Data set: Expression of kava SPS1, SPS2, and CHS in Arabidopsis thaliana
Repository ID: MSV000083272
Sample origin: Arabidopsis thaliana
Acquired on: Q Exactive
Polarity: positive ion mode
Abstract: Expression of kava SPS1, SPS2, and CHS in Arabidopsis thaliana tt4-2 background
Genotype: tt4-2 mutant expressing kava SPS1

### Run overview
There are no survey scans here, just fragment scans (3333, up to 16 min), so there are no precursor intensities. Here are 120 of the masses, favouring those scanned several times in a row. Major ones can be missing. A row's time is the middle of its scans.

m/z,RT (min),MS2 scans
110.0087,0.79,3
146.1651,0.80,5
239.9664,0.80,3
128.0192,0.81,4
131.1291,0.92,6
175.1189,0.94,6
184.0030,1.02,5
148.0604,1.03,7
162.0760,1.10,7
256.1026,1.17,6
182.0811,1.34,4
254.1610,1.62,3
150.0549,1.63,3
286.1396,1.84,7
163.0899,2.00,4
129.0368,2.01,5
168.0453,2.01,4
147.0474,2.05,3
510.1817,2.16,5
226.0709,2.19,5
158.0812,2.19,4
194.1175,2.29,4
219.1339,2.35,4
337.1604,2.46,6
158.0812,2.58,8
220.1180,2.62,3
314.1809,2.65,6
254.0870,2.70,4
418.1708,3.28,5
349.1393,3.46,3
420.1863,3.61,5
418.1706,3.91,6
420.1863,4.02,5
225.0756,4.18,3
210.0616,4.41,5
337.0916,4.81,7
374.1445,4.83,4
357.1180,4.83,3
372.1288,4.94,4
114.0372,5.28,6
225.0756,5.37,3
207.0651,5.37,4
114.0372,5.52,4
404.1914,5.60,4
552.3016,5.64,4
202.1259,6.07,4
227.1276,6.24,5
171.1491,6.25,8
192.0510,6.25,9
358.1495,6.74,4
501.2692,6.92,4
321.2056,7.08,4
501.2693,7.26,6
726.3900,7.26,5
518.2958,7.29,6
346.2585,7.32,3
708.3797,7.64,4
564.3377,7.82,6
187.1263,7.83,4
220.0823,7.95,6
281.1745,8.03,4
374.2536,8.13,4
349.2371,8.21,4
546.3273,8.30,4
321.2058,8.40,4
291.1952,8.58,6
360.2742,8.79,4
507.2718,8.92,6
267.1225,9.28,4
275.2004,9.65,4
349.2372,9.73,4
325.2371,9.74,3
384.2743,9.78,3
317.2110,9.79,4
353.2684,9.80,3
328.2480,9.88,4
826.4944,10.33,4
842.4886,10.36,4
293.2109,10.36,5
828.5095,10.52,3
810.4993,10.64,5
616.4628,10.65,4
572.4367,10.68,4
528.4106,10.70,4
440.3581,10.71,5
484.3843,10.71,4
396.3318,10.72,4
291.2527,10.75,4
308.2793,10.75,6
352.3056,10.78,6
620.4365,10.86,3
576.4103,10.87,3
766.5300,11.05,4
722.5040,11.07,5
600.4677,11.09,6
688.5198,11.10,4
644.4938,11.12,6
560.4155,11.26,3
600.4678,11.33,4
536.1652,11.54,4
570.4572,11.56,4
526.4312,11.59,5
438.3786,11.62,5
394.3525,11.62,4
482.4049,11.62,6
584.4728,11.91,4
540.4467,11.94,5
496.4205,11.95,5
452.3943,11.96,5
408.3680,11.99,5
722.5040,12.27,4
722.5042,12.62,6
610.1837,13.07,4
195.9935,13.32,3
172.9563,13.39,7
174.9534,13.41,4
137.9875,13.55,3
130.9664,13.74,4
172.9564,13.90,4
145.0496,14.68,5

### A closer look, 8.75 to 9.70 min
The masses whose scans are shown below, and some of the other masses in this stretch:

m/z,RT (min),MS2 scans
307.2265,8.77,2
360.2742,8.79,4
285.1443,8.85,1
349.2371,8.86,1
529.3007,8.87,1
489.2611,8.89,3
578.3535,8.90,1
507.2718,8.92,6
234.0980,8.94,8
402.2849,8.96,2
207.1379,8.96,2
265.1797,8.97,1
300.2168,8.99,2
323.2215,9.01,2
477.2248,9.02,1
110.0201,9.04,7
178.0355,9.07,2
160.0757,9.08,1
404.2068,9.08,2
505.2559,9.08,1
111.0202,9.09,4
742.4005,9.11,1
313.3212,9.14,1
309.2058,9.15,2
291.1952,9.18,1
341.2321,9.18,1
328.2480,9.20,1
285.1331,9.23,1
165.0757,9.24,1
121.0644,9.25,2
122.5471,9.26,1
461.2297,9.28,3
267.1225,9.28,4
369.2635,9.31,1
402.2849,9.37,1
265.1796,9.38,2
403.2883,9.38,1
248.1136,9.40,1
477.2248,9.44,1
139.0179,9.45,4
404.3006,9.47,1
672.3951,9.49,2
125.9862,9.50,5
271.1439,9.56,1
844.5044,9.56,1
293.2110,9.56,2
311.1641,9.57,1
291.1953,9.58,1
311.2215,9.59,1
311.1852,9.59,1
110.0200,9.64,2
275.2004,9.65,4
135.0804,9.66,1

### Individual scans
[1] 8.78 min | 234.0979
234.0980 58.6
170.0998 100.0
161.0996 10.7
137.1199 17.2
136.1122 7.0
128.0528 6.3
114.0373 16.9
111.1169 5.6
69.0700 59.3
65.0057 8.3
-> C10H19NOS2, [M+H]+: 1-isothiocyanato-8-methanesulfinyloctane or an isomer (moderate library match). CS(=O)CCCCCCCCN=C=S. Belongs to Sulfoxides.
Fragment ions:
  234.0980 = C10H20NOS2+ (precursor)
  170.0998 = C9H16NS+ loss of CH4OS
  161.0996 = C8H17OS+ loss of C2H3NS
  136.1122 = C9H14N+
  128.0528 = C6H10NS+ loss of C4H10OS
  114.0373 = C5H8NS+ loss of C5H12OS

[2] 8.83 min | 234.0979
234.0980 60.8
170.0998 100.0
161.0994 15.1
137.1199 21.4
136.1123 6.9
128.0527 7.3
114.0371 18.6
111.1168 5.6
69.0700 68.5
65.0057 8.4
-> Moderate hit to 1-isothiocyanato-8-methanesulfinyloctane, CS(=O)CCCCCCCCN=C=S; C10H19NOS2 as [M+H]+. The formula is firmer than the structure.
Fragment ions:
  234.0980 = C10H20NOS2+ (precursor)
  170.0998 = C9H16NS+ loss of CH4OS
  161.0994 = C8H17OS+ loss of C2H3NS
  136.1123 = C9H14N+
  128.0527 = C6H10NS+ loss of C4H10OS
  114.0371 = C5H8NS+ loss of C5H12OS

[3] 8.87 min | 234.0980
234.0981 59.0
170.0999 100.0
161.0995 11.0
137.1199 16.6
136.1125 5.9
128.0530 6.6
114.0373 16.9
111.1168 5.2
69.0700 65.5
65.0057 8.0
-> C10H19NOS2, [M+H]+: 1-isothiocyanato-8-methanesulfinyloctane or an isomer (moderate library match). CS(=O)CCCCCCCCN=C=S. Belongs to Organosulfur compounds > Sulfoxides.
Fragment ions:
  234.0981 = C10H20NOS2+ (precursor)
  170.0999 = C9H16NS+ loss of CH4OS
  161.0995 = C8H17OS+ loss of C2H3NS
  136.1125 = C9H14N+
  128.0530 = C6H10NS+ loss of C4H10OS
  114.0373 = C5H8NS+ loss of C5H12OS

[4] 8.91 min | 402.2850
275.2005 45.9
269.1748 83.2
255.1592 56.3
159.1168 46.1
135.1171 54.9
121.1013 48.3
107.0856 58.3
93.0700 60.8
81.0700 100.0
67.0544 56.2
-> Likely formula C21H36O6 ([M+NH4]+, ion C21H40NO6+).
Fragment ions:
  275.2005 = C18H27O2+
  269.1748 = C15H25O4+ loss of C6H15NO2
  255.1592 = C14H23O4+ loss of C7H17NO2
  159.1168 = C12H15+
  135.1171 = C10H15+
  121.1013 = C9H13+
  107.0856 = C8H11+
  93.0700 = C7H9+
  81.0700 = C6H9+
  67.0544 = C5H7+

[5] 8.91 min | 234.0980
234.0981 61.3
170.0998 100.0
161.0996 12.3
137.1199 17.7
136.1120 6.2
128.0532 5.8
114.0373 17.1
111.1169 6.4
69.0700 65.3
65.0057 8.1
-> [M+H]+ of C10H19NOS2. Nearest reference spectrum 1-isothiocyanato-8-methanesulfinyloctane, CS(=O)CCCCCCCCN=C=S; the fit is partial, so an isomer is as likely. Class: Organosulfur compounds > Sulfoxides.
Fragment ions:
  234.0981 = C10H20NOS2+ (precursor)
  170.0998 = C9H16NS+ loss of CH4OS
  161.0996 = C8H17OS+ loss of C2H3NS
  136.1120 = C9H14N+
  128.0532 = C6H10NS+ loss of C4H10OS
  114.0373 = C5H8NS+ loss of C5H12OS

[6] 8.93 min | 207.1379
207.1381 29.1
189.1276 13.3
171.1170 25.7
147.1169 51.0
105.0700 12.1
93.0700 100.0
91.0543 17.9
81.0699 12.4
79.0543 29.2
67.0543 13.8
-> The ion is C13H19O2+.
Fragment ions:
  207.1381 = C13H19O2+ (precursor)
  189.1276 = C13H17O+ loss of H2O
  171.1170 = C13H15+ loss of 2 H2O
  147.1169 = C11H15+ loss of C2H4O2
  105.0700 = C8H9+ loss of C5H10O2
  93.0700 = C7H9+ loss of C6H10O2
  91.0543 = C7H7+ loss of C6H12O2
  81.0699 = C6H9+ loss of C7H10O2
  79.0543 = C6H7+ loss of C7H12O2
  67.0543 = C5H7+ loss of C8H12O2

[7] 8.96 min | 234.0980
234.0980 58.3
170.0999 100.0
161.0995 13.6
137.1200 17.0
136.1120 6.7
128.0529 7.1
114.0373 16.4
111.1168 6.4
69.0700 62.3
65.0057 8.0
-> Formula C10H19NOS2, ion [M+H]+. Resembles 1-isothiocyanato-8-methanesulfinyloctane (CS(=O)CCCCCCCCN=C=S) but not peak for peak; possibly an isomer. (Organosulfur compounds > Sulfoxides).
Fragment ions:
  234.0980 = C10H20NOS2+ (precursor)
  170.0999 = C9H16NS+ loss of CH4OS
  161.0995 = C8H17OS+ loss of C2H3NS
  136.1120 = C9H14N+
  128.0529 = C6H10NS+ loss of C4H10OS
  114.0373 = C5H8NS+ loss of C5H12OS

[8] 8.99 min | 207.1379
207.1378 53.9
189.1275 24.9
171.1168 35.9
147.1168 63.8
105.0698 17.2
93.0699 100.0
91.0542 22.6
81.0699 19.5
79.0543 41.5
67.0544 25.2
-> The ion is C13H19O2+.
Fragment ions:
  207.1378 = C13H19O2+ (precursor)
  189.1275 = C13H17O+ loss of H2O
  171.1168 = C13H15+ loss of 2 H2O
  147.1168 = C11H15+ loss of C2H4O2
  105.0698 = C8H9+ loss of C5H10O2
  93.0699 = C7H9+ loss of C6H10O2
  91.0542 = C7H7+ loss of C6H12O2
  81.0699 = C6H9+ loss of C7H10O2
  79.0543 = C6H7+ loss of C7H12O2
  67.0544 = C5H7+ loss of C8H12O2

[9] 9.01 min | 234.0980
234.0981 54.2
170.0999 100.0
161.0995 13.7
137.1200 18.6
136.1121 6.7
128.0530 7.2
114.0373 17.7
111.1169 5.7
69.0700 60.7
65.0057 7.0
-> C10H19NOS2, [M+H]+: 1-isothiocyanato-8-methanesulfinyloctane or an isomer (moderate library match). CS(=O)CCCCCCCCN=C=S.
Fragment ions:
  234.0981 = C10H20NOS2+ (precursor)
  170.0999 = C9H16NS+ loss of CH4OS
  161.0995 = C8H17OS+ loss of C2H3NS
  136.1121 = C9H14N+
  128.0530 = C6H10NS+ loss of C4H10OS
  114.0373 = C5H8NS+ loss of C5H12OS

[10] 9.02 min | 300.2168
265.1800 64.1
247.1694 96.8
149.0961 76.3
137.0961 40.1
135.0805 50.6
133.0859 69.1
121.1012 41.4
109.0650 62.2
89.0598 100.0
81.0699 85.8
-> The ion is C16H30NO4+.
Fragment ions:
  265.1800 = C16H25O3+ loss of H2O + NH3
  247.1694 = C16H23O2+ loss of 2 H2O + NH3
  149.0961 = C10H13O+
  137.0961 = C9H13O+ loss of C7H17NO3
  135.0805 = C9H11O+
  121.1012 = C9H13+ loss of C7H17NO4
  109.0650 = C7H9O+ loss of C9H21NO3
  81.0699 = C6H9+

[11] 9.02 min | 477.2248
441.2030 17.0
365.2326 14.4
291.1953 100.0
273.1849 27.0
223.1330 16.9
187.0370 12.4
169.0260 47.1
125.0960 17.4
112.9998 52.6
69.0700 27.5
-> Formula candidates: C22H38O9P+, score 0.79; C27H34NaO6+, score 0.19. The first would be C22H37O9P as [M+H]+. Assuming C22H38O9P+: assigned ions: 441.2030 C22H34O7P+, 365.2326 C21H33O5+, 291.1953 C18H27O3+, 273.1849 C18H25O2+, 223.1330 C13H19O3+, 187.0370 C4H12O6P+, 169.0260 C4H10O5P+, 125.0960 C8H13O+, 112.9998 CH6O4P+, 69.0700 C5H9+. Neutral losses: 2 H2O to 441.2030.

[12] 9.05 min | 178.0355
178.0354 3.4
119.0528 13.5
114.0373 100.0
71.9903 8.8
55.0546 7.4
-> Level 2: sulforaphane | C6H11NOS2 | [M+H]+ | C(=S)=NCCCCS(C)=O. Compound class: Sulfoxides.
Fragment ions:
  178.0354 = C6H12NOS2+ (precursor)
  119.0528 = C5H11OS+ from *CCCCS(C)=O
  114.0373 = C5H8NS+ from *CCCCN=C=S
  71.9903 = C2H2NS+ loss of C4H10OS
  55.0546 = C4H7+ loss of C2H5NOS2

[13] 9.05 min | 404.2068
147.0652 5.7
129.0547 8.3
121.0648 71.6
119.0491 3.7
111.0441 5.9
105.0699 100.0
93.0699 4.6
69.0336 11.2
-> Likely formula C22H26O6 ([M+NH4]+, ion C22H30NO6+).
Fragment ions:
  147.0652 = C6H11O4+
  129.0547 = C6H9O3+
  121.0648 = C8H9O+
  111.0441 = C6H7O2+
  105.0699 = C8H9+
  93.0699 = C7H9+
  69.0336 = C4H5O+
Structure candidates for C22H26O6 [M+NH4]+, most likely first:
  Cc1ccc(C2OC3COC(c4ccc(C)cc4)OC3C(C(O)CO)O2)cc1 0.47
  Cc1ccc(C2OCC(C(O)C(O)C3COC(c4ccc(C)cc4)O3)O2)cc1 0.09
  Cc1ccccc1C1OC2COC(c3ccccc3C)OC2C(C(O)CO)O1 0.04
  Cc1ccc(C2OCC(C3OC(c4ccc(C)cc4)OC3C(O)CO)O2)cc1 0.03
  something else 0.37

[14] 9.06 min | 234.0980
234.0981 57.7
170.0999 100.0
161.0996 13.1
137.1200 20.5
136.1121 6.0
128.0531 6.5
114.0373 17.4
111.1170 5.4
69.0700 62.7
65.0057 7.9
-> [M+H]+ of C10H19NOS2. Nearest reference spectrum 1-isothiocyanato-8-methanesulfinyloctane, CS(=O)CCCCCCCCN=C=S; the fit is partial, so an isomer is as likely. Class: Sulfoxides.
Fragment ions:
  234.0981 = C10H20NOS2+ (precursor)
  170.0999 = C9H16NS+ loss of CH4OS
  161.0996 = C8H17OS+ loss of C2H3NS
  136.1121 = C9H14N+
  128.0531 = C6H10NS+ loss of C4H10OS
  114.0373 = C5H8NS+ loss of C5H12OS

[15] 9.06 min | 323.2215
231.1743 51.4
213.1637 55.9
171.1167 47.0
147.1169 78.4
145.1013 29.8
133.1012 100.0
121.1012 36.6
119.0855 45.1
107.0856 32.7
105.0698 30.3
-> The ion is C19H31O4+.
Fragment ions:
  231.1743 = C16H23O+ loss of C3H8O3
  213.1637 = C16H21+
  171.1167 = C13H15+
  147.1169 = C11H15+ loss of C8H16O4
  145.1013 = C11H13+ loss of C8H18O4
  133.1012 = C10H13+ loss of C9H18O4
  121.1012 = C9H13+
  119.0855 = C9H11+
  107.0856 = C8H11+
  105.0698 = C8H9+

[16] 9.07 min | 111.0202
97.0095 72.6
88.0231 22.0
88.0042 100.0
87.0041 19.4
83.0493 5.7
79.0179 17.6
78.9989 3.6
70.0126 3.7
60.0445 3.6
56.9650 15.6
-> No annotation.

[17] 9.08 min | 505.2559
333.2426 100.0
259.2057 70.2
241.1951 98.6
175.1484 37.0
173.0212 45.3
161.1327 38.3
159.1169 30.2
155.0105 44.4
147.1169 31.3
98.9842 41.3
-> Likely the lipid LPG 18:4 (C24H41O9P, [M+H]+).
Fragment ions:
  333.2426 = C21H33O3+ loss of C3H9O6P
  259.2057 = C18H27O+
  241.1951 = C18H25+
  175.1484 = C13H19+
  173.0212 = C3H10O6P+
  161.1327 = C12H17+
  159.1169 = C12H15+
  155.0105 = C3H8O5P+
  147.1169 = C11H15+
  98.9842 = H4O4P+

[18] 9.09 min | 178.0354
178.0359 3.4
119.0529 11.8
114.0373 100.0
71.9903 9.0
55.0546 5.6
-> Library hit: sulforaphane; C6H11NOS2; [M+H]+; CS(=O)CCCCN=C=S.
Fragment ions:
  178.0359 = C6H12NOS2+ (precursor)
  119.0529 = C5H11OS+ from *CCCCS(C)=O
  114.0373 = C5H8NS+ from *CCCCN=C=S
  71.9903 = C2H2NS+ loss of C4H10OS
  55.0546 = C4H7+ loss of C2H5NOS2

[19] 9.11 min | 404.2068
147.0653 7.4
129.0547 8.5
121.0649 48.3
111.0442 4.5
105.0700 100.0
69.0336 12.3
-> Likely formula C22H26O6 ([M+NH4]+, ion C22H30NO6+).
Fragment ions:
  147.0653 = C6H11O4+
  129.0547 = C6H9O3+
  121.0649 = C8H9O+
  111.0442 = C6H7O2+
  105.0700 = C8H9+
  69.0336 = C4H5O+
Structure candidates for C22H26O6 [M+NH4]+, most likely first:
  Cc1ccc(C2OC3COC(c4ccc(C)cc4)OC3C(C(O)CO)O2)cc1 0.47
  Cc1ccc(C2OCC(C(O)C(O)C3COC(c4ccc(C)cc4)O3)O2)cc1 0.09
  Cc1ccccc1C1OC2COC(c3ccccc3C)OC2C(C(O)CO)O1 0.04
  Cc1ccc(C2OCC(C3OC(c4ccc(C)cc4)OC3C(O)CO)O2)cc1 0.03
  something else 0.37

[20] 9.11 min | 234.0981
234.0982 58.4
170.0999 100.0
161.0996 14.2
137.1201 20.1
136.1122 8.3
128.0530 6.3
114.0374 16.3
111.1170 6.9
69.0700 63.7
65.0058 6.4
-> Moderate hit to 1-isothiocyanato-8-methanesulfinyloctane, CS(=O)CCCCCCCCN=C=S; C10H19NOS2 as [M+H]+. The formula is firmer than the structure. Class: Organosulfur compounds / Sulfoxides.
Fragment ions:
  234.0982 = C10H20NOS2+ (precursor)
  170.0999 = C9H16NS+ loss of CH4OS
  161.0996 = C8H17OS+ loss of C2H3NS
  136.1122 = C9H14N+
  128.0530 = C6H10NS+ loss of C4H10OS
  114.0374 = C5H8NS+ loss of C5H12OS

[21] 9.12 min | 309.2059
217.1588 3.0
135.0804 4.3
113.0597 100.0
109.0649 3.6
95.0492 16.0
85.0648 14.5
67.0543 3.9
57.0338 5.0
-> The ion is C18H29O4+.
Fragment ions:
  135.0804 = C9H11O+ loss of C9H18O3
  113.0597 = C6H9O2+ loss of C12H20O2
  95.0492 = C6H7O+
  85.0648 = C5H9O+
  57.0338 = C3H5O+

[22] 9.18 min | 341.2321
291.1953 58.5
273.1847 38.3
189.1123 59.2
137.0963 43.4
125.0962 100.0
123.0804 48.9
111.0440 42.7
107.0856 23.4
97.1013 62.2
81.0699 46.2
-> A weak lead: FA 18:3;O3 methyl ester, C19H32O5, [M+H]+.
Fragment ions:
  291.1953 = C18H27O3+
  273.1847 = C18H25O2+
  189.1123 = C9H17O4+ loss of C10H16O
  137.0963 = C9H13O+
  125.0962 = C8H13O+
  123.0804 = C8H11O+
  111.0440 = C6H7O2+
  107.0856 = C8H11+
  97.1013 = C7H13+
  81.0699 = C6H9+

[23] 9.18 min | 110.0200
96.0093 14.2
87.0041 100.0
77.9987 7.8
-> Reads as inorganic or metal-containing ion.

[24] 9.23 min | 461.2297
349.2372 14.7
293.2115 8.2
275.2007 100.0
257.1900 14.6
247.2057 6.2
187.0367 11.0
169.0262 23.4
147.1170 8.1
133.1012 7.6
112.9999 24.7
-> Formula candidates: C22H38O8P+, score 0.87; C27H34NaO5+, score 0.10. The first would be C22H37O8P as [M+H]+. Assuming C22H38O8P+: fragment formulas: 349.2372 C21H33O4+, 293.2115 C18H29O3+, 275.2007 C18H27O2+, 257.1900 C18H25O+, 247.2057 C17H27O+, 187.0367 C4H12O6P+, 169.0262 C4H10O5P+, 147.1170 C11H15+, 133.1012 C10H13+, 112.9999 CH6O4P+.

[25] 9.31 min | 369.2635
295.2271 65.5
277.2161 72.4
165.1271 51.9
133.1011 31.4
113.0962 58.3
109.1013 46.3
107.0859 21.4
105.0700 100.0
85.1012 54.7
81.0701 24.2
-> A weak lead: MG 18:3;O, C21H36O5, [M+H]+.
Fragment ions:
  295.2271 = C18H31O3+ loss of C3H6O2
  277.2161 = C18H29O2+ loss of C3H8O3
  165.1271 = C11H17O+
  133.1011 = C10H13+
  113.0962 = C7H13O+
  109.1013 = C8H13+
  107.0859 = C8H11+
  105.0700 = C8H9+
  85.1012 = C6H13+
  81.0701 = C6H9+

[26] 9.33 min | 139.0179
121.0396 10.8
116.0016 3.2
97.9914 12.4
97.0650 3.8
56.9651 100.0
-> Likely calcium adduct ion: CaC4H7N2O+. A better scan would help confirm this.

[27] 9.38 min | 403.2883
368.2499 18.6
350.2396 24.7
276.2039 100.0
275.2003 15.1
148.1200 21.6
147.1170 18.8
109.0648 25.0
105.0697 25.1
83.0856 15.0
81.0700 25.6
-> The ion is C21H40NO6+. What was isolated is the M+1 isotope of that ion.

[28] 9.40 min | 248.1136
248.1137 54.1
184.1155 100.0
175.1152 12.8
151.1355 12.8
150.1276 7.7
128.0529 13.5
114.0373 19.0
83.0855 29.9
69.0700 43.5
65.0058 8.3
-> [M+H]+ of C11H21NOS2, probably 1-isothiocyanato-9-(methylsulfinyl)nonane, C[S+]([O-])CCCCCCCCCN=C=S. Class: Sulfoxides.
Fragment ions:
  248.1137 = C11H22NOS2+ (precursor)
  184.1155 = C10H18NS+ from *CCCCCCCCCN=C=S
  175.1152 = C9H19OS+ from *CCCCCCCC[S+](C)[O-]
  150.1276 = C10H16N+
  128.0529 = C6H10NS+ from *CCCCCN=C=S
  114.0373 = C5H8NS+ from *CCCCN=C=S
  83.0855 = C6H11+ loss of C5H11NOS2
  69.0700 = C5H9+ loss of C6H13NOS2
  65.0058 = CH5OS+ loss of C10H17NS
Structure candidates for C11H21NOS2 [M+H]+, most likely first:
  1-isothiocyanato-9-(methylsulfinyl)nonane, C[S+]([O-])CCCCCCCCCN=C=S 0.74
  something else 0.26

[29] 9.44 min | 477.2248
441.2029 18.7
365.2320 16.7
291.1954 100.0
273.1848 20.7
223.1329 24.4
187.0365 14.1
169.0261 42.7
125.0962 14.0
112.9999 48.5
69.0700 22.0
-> Formula candidates: C22H38O9P+, score 0.80; C27H34NaO6+, score 0.18. The first would be C22H37O9P as [M+H]+. Assuming C22H38O9P+: fragment formulas: 441.2029 C22H34O7P+, 365.2320 C21H33O5+, 291.1954 C18H27O3+, 273.1848 C18H25O2+, 223.1329 C13H19O3+, 187.0365 C4H12O6P+, 169.0261 C4H10O5P+, 125.0962 C8H13O+, 112.9999 CH6O4P+, 69.0700 C5H9+. Neutral losses: 2 H2O to 441.2029.

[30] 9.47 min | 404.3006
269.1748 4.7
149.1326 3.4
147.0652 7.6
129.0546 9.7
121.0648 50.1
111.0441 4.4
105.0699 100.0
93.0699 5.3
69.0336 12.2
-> Likely formula C21H38O6 ([M+NH4]+, ion C21H42NO6+).
Fragment ions:
  147.0652 = C6H11O4+
  129.0546 = C6H9O3+
  121.0648 = C8H9O+
  111.0441 = C6H7O2+
  105.0699 = C8H9+
  93.0699 = C7H9+
  69.0336 = C4H5O+

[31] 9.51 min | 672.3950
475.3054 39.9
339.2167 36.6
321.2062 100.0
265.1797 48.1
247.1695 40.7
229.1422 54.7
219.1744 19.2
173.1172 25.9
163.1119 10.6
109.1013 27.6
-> Tentative composition C34H58NO12+.
Fragment ions:
  475.3054 = C28H43O6+ loss of C6H15NO6
  339.2167 = C19H31O5+
  321.2062 = C19H29O4+
  265.1797 = C16H25O3+
  247.1695 = C16H23O2+
  219.1744 = C15H23O+
  173.1172 = C9H17O3+
  163.1119 = C11H15O+
  109.1013 = C8H13+

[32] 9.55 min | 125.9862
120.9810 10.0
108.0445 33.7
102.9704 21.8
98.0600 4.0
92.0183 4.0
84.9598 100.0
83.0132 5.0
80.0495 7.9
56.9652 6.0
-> Likely calcium adduct ion: CaC3H4NO2+.

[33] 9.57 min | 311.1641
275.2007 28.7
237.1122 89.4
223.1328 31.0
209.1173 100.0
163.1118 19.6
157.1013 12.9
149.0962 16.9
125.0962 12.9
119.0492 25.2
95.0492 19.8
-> Tentative composition C20H23O3+. A better scan would help confirm this.
Fragment ions:
  223.1328 = C13H19O3+ loss of C7H4
  209.1173 = C12H17O3+ loss of C8H6
  163.1118 = C11H15O+ loss of C9H8O2
  157.1013 = C12H13+ loss of C8H10O3
  149.0962 = C10H13O+ loss of C10H10O2
  125.0962 = C8H13O+ loss of C12H10O2
  119.0492 = C8H7O+ loss of C12H16O2
  95.0492 = C6H7O+

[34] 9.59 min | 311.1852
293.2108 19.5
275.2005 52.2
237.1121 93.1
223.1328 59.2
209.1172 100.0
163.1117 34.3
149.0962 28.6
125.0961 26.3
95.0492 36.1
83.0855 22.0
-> Likely formula C17H26O5 ([M+H]+, ion C17H27O5+).
Fragment ions:
  237.1121 = C13H17O4+ loss of C4H10O
  223.1328 = C13H19O3+ loss of C4H8O2
  209.1172 = C12H17O3+ loss of C5H10O2
  163.1117 = C11H15O+ loss of C6H12O4
  149.0962 = C10H13O+ loss of C7H14O4
  125.0961 = C8H13O+ loss of C9H14O4
  95.0492 = C6H7O+
  83.0855 = C6H11+

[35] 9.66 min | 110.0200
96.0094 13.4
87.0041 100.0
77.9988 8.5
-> Reads as inorganic or metal-containing ion.

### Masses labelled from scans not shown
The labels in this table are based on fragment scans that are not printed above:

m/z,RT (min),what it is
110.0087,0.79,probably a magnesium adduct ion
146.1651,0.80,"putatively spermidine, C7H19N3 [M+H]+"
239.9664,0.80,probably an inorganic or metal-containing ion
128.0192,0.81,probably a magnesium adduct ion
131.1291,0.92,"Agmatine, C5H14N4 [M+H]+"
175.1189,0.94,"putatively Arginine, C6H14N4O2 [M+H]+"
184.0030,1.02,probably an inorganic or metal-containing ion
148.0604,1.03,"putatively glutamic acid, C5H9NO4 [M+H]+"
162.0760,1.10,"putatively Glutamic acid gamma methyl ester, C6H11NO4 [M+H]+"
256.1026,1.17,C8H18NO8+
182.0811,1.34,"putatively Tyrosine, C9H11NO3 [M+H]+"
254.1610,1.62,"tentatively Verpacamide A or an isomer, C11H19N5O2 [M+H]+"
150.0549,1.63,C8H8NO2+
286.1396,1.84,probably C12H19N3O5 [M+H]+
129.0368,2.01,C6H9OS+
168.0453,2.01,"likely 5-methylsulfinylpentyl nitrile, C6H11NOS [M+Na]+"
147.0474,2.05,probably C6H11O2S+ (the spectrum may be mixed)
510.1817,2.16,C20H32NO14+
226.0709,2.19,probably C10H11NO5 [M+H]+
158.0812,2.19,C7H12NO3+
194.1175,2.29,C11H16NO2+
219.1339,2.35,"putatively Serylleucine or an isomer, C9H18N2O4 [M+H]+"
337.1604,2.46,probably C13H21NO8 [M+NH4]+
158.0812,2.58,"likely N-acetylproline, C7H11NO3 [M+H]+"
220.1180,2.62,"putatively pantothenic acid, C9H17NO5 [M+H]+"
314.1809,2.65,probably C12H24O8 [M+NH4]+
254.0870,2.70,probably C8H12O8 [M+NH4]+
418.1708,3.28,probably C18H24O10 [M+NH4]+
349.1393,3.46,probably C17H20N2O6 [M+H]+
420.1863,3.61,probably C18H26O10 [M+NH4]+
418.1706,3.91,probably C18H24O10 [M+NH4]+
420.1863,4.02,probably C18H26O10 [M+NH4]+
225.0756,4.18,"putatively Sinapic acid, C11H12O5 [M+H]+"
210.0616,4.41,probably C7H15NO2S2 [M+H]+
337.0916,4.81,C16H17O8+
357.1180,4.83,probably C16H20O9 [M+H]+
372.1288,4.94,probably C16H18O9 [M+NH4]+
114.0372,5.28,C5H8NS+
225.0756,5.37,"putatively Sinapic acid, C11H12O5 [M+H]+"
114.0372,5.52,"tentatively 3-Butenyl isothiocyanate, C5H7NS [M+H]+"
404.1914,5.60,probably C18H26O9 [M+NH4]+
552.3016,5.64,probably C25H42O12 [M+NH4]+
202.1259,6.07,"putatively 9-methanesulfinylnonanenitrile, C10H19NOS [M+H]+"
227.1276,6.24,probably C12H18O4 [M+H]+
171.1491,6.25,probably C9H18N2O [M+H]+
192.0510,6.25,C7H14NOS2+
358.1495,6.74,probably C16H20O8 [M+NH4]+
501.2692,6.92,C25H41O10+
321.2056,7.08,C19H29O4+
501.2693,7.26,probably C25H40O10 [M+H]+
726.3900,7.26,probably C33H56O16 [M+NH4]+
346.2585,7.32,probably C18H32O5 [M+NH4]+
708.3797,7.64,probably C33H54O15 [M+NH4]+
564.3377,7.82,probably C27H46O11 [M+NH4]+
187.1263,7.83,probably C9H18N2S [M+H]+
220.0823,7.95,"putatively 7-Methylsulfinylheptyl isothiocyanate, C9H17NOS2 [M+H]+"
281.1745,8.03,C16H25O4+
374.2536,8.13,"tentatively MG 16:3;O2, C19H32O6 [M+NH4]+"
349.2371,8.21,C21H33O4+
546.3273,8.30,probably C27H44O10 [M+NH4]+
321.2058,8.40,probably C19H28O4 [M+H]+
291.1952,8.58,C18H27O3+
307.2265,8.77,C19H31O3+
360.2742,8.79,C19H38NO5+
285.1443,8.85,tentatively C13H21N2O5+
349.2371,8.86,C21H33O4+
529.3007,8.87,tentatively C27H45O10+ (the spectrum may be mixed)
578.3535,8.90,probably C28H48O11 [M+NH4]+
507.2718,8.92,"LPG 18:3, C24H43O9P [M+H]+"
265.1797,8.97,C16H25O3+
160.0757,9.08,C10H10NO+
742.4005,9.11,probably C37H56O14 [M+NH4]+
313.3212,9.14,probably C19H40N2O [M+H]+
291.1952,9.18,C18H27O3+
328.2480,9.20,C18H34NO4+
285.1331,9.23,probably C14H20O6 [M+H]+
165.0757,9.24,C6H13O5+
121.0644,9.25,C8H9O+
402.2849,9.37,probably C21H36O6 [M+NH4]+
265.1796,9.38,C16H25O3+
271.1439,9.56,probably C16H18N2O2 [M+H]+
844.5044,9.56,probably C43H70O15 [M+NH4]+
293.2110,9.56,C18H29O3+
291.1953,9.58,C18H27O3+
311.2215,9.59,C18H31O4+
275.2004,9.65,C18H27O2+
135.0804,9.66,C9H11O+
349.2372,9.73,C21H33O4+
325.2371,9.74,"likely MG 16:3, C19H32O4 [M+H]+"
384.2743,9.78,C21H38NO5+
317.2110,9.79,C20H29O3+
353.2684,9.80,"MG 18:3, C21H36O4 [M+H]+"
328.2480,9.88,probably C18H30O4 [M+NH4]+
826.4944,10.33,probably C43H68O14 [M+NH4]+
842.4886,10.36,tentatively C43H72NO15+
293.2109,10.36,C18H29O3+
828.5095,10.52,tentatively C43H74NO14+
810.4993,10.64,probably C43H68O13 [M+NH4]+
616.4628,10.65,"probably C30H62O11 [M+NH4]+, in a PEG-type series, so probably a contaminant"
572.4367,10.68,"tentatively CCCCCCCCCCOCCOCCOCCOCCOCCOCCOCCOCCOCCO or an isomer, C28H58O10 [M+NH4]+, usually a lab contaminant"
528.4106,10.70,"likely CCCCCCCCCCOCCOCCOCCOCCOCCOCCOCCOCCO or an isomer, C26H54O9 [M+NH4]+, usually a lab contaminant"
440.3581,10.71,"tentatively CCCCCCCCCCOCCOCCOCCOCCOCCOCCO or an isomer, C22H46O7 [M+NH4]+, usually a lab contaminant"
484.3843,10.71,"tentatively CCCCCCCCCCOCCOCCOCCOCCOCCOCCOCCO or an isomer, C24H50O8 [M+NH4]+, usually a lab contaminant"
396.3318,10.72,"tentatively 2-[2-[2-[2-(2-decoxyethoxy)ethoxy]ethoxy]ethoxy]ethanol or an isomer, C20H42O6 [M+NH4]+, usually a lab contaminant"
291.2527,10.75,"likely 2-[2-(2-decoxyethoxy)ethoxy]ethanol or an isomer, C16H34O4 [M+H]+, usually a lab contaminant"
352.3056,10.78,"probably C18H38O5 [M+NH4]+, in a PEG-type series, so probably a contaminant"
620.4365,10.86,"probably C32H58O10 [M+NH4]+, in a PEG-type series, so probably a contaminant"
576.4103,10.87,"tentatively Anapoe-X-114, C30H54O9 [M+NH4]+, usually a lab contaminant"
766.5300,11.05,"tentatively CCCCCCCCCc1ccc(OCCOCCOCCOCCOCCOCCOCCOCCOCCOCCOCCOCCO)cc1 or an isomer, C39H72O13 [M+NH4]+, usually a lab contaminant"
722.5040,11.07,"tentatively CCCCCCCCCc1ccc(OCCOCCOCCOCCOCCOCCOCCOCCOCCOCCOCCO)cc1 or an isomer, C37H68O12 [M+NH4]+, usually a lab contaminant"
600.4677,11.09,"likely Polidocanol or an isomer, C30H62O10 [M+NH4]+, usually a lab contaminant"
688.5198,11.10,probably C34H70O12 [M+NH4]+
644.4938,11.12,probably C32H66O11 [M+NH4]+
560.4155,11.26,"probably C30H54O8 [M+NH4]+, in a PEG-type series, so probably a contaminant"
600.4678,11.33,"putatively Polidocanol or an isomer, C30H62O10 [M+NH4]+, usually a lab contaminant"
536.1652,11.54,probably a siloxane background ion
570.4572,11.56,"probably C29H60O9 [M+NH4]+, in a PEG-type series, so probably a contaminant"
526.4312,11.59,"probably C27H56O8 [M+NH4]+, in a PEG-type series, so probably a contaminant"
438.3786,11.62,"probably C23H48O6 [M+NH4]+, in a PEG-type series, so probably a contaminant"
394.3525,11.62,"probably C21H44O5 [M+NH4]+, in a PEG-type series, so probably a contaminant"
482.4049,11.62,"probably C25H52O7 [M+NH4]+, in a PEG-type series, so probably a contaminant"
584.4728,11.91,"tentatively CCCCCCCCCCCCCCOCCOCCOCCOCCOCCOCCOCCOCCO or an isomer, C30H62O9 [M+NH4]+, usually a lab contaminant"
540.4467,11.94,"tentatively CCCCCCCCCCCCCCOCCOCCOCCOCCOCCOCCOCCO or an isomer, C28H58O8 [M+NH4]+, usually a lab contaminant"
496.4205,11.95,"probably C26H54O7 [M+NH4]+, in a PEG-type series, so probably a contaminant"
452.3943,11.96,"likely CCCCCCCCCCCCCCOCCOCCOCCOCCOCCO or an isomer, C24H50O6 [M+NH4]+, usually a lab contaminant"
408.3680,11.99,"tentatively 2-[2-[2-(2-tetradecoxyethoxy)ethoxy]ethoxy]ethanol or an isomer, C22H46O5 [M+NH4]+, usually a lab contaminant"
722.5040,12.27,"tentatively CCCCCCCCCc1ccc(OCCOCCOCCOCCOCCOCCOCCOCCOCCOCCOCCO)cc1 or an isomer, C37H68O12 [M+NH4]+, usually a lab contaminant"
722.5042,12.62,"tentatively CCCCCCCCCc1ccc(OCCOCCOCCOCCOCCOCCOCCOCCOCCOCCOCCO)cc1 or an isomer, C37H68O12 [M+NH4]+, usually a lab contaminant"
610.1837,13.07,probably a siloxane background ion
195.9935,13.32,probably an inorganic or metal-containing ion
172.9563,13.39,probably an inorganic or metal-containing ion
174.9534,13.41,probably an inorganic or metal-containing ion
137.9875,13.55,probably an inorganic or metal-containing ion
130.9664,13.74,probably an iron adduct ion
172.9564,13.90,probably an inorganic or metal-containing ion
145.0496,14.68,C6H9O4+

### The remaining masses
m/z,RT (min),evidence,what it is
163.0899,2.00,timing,probably [M+NH4]+ of the molecule that gives 168.0453 (likely 5-methylsulfinylpentyl nitrile)
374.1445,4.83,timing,probably [M+NH4]+ of the molecule that gives 357.1180 (C16H20O9)
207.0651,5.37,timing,probably [M+H-H2O]+ of the molecule that gives 225.0756 (putatively Sinapic acid)
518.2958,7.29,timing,probably [M+NH4]+ of the molecule that gives 501.2693 (C25H40O10)
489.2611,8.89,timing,probably [M+H-H2O]+ of the molecule that gives 507.2718 (LPG 18:3)
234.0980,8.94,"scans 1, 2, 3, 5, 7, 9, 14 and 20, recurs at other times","tentatively 1-isothiocyanato-8-methanesulfinyloctane or an isomer, C10H19NOS2 [M+H]+ (perhaps background, or a peak's tail)"
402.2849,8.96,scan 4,probably C21H36O6 [M+NH4]+
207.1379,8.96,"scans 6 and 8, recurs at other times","C13H19O2+ (perhaps background, or a peak's tail)"
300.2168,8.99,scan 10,C16H30NO4+
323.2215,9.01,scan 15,C19H31O4+
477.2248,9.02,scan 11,unknown
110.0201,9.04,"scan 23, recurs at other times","probably an inorganic or metal-containing ion (perhaps background, or a peak's tail)"
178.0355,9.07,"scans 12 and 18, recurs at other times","putatively sulforaphane, C6H11NOS2 [M+H]+ (perhaps background, or a peak's tail)"
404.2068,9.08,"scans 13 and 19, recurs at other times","probably C22H26O6 [M+NH4]+ (perhaps background, or a peak's tail)"
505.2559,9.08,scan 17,"likely LPG 18:4, C24H41O9P [M+H]+"
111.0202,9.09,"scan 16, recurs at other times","unknown (perhaps background, or a peak's tail)"
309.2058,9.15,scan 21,C18H29O4+
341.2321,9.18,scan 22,"tentatively FA 18:3;O3 methyl ester, C19H32O5 [M+H]+"
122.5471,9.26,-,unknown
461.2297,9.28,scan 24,unknown
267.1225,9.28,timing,probably [M+H-H2O]+ of the molecule that gives 285.1331 (C14H20O6)
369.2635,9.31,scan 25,"tentatively MG 18:3;O, C21H36O5 [M+H]+"
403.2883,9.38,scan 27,perhaps an isotope peak of C21H40NO6+
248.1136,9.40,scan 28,"likely 1-isothiocyanato-9-(methylsulfinyl)nonane, C11H21NOS2 [M+H]+"
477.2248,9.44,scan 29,unknown
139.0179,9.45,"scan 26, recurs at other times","probably a calcium adduct ion (perhaps background, or a peak's tail)"
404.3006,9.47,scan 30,probably C21H38O6 [M+NH4]+
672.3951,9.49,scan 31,tentatively C34H58NO12+
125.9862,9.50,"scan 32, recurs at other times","probably a calcium adduct ion (perhaps background, or a peak's tail)"
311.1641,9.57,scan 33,tentatively C20H23O3+
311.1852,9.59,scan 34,probably C17H26O5 [M+H]+
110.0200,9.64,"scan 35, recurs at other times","probably an inorganic or metal-containing ion (perhaps background, or a peak's tail)"
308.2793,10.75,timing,"probably [M+NH4]+ of the molecule that gives 291.2527 (likely 2-[2-(2-decoxyethoxy)ethoxy]ethanol or an isomer), usually a lab contaminant"

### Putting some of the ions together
- At 2.01 min, 2 masses probably come from one molecule, likely 5-methylsulfinylpentyl nitrile (C6H11NOS): 168.0453 [M+Na]+ and 163.0899 [M+NH4]+.
- At 4.83 min, 2 masses probably come from one molecule, C16H20O9: 357.1180 [M+H]+ and 374.1445 [M+NH4]+.
- At 5.37 min, 2 masses probably come from one molecule, putatively Sinapic acid (C11H12O5): 225.0756 [M+H]+ and 207.0651 [M+H-H2O]+.
- At 7.26 min, 2 masses probably come from one molecule, C25H40O10: 501.2693 [M+H]+ and 518.2958 [M+NH4]+.
- At 8.92 min, 2 masses probably come from one molecule, LPG 18:3 (C24H43O9P): 507.2718 [M+H]+ and 489.2611 [M+H-H2O]+.
- At 9.23 min, 2 masses probably come from one molecule, C14H20O6: 285.1331 [M+H]+ and 267.1225 [M+H-H2O]+.
- At 10.75 min, 2 masses probably come from one molecule, likely 2-[2-(2-decoxyethoxy)ethoxy]ethanol or an isomer (C16H34O4), usually a lab contaminant: 291.2527 [M+H]+ and 308.2793 [M+NH4]+.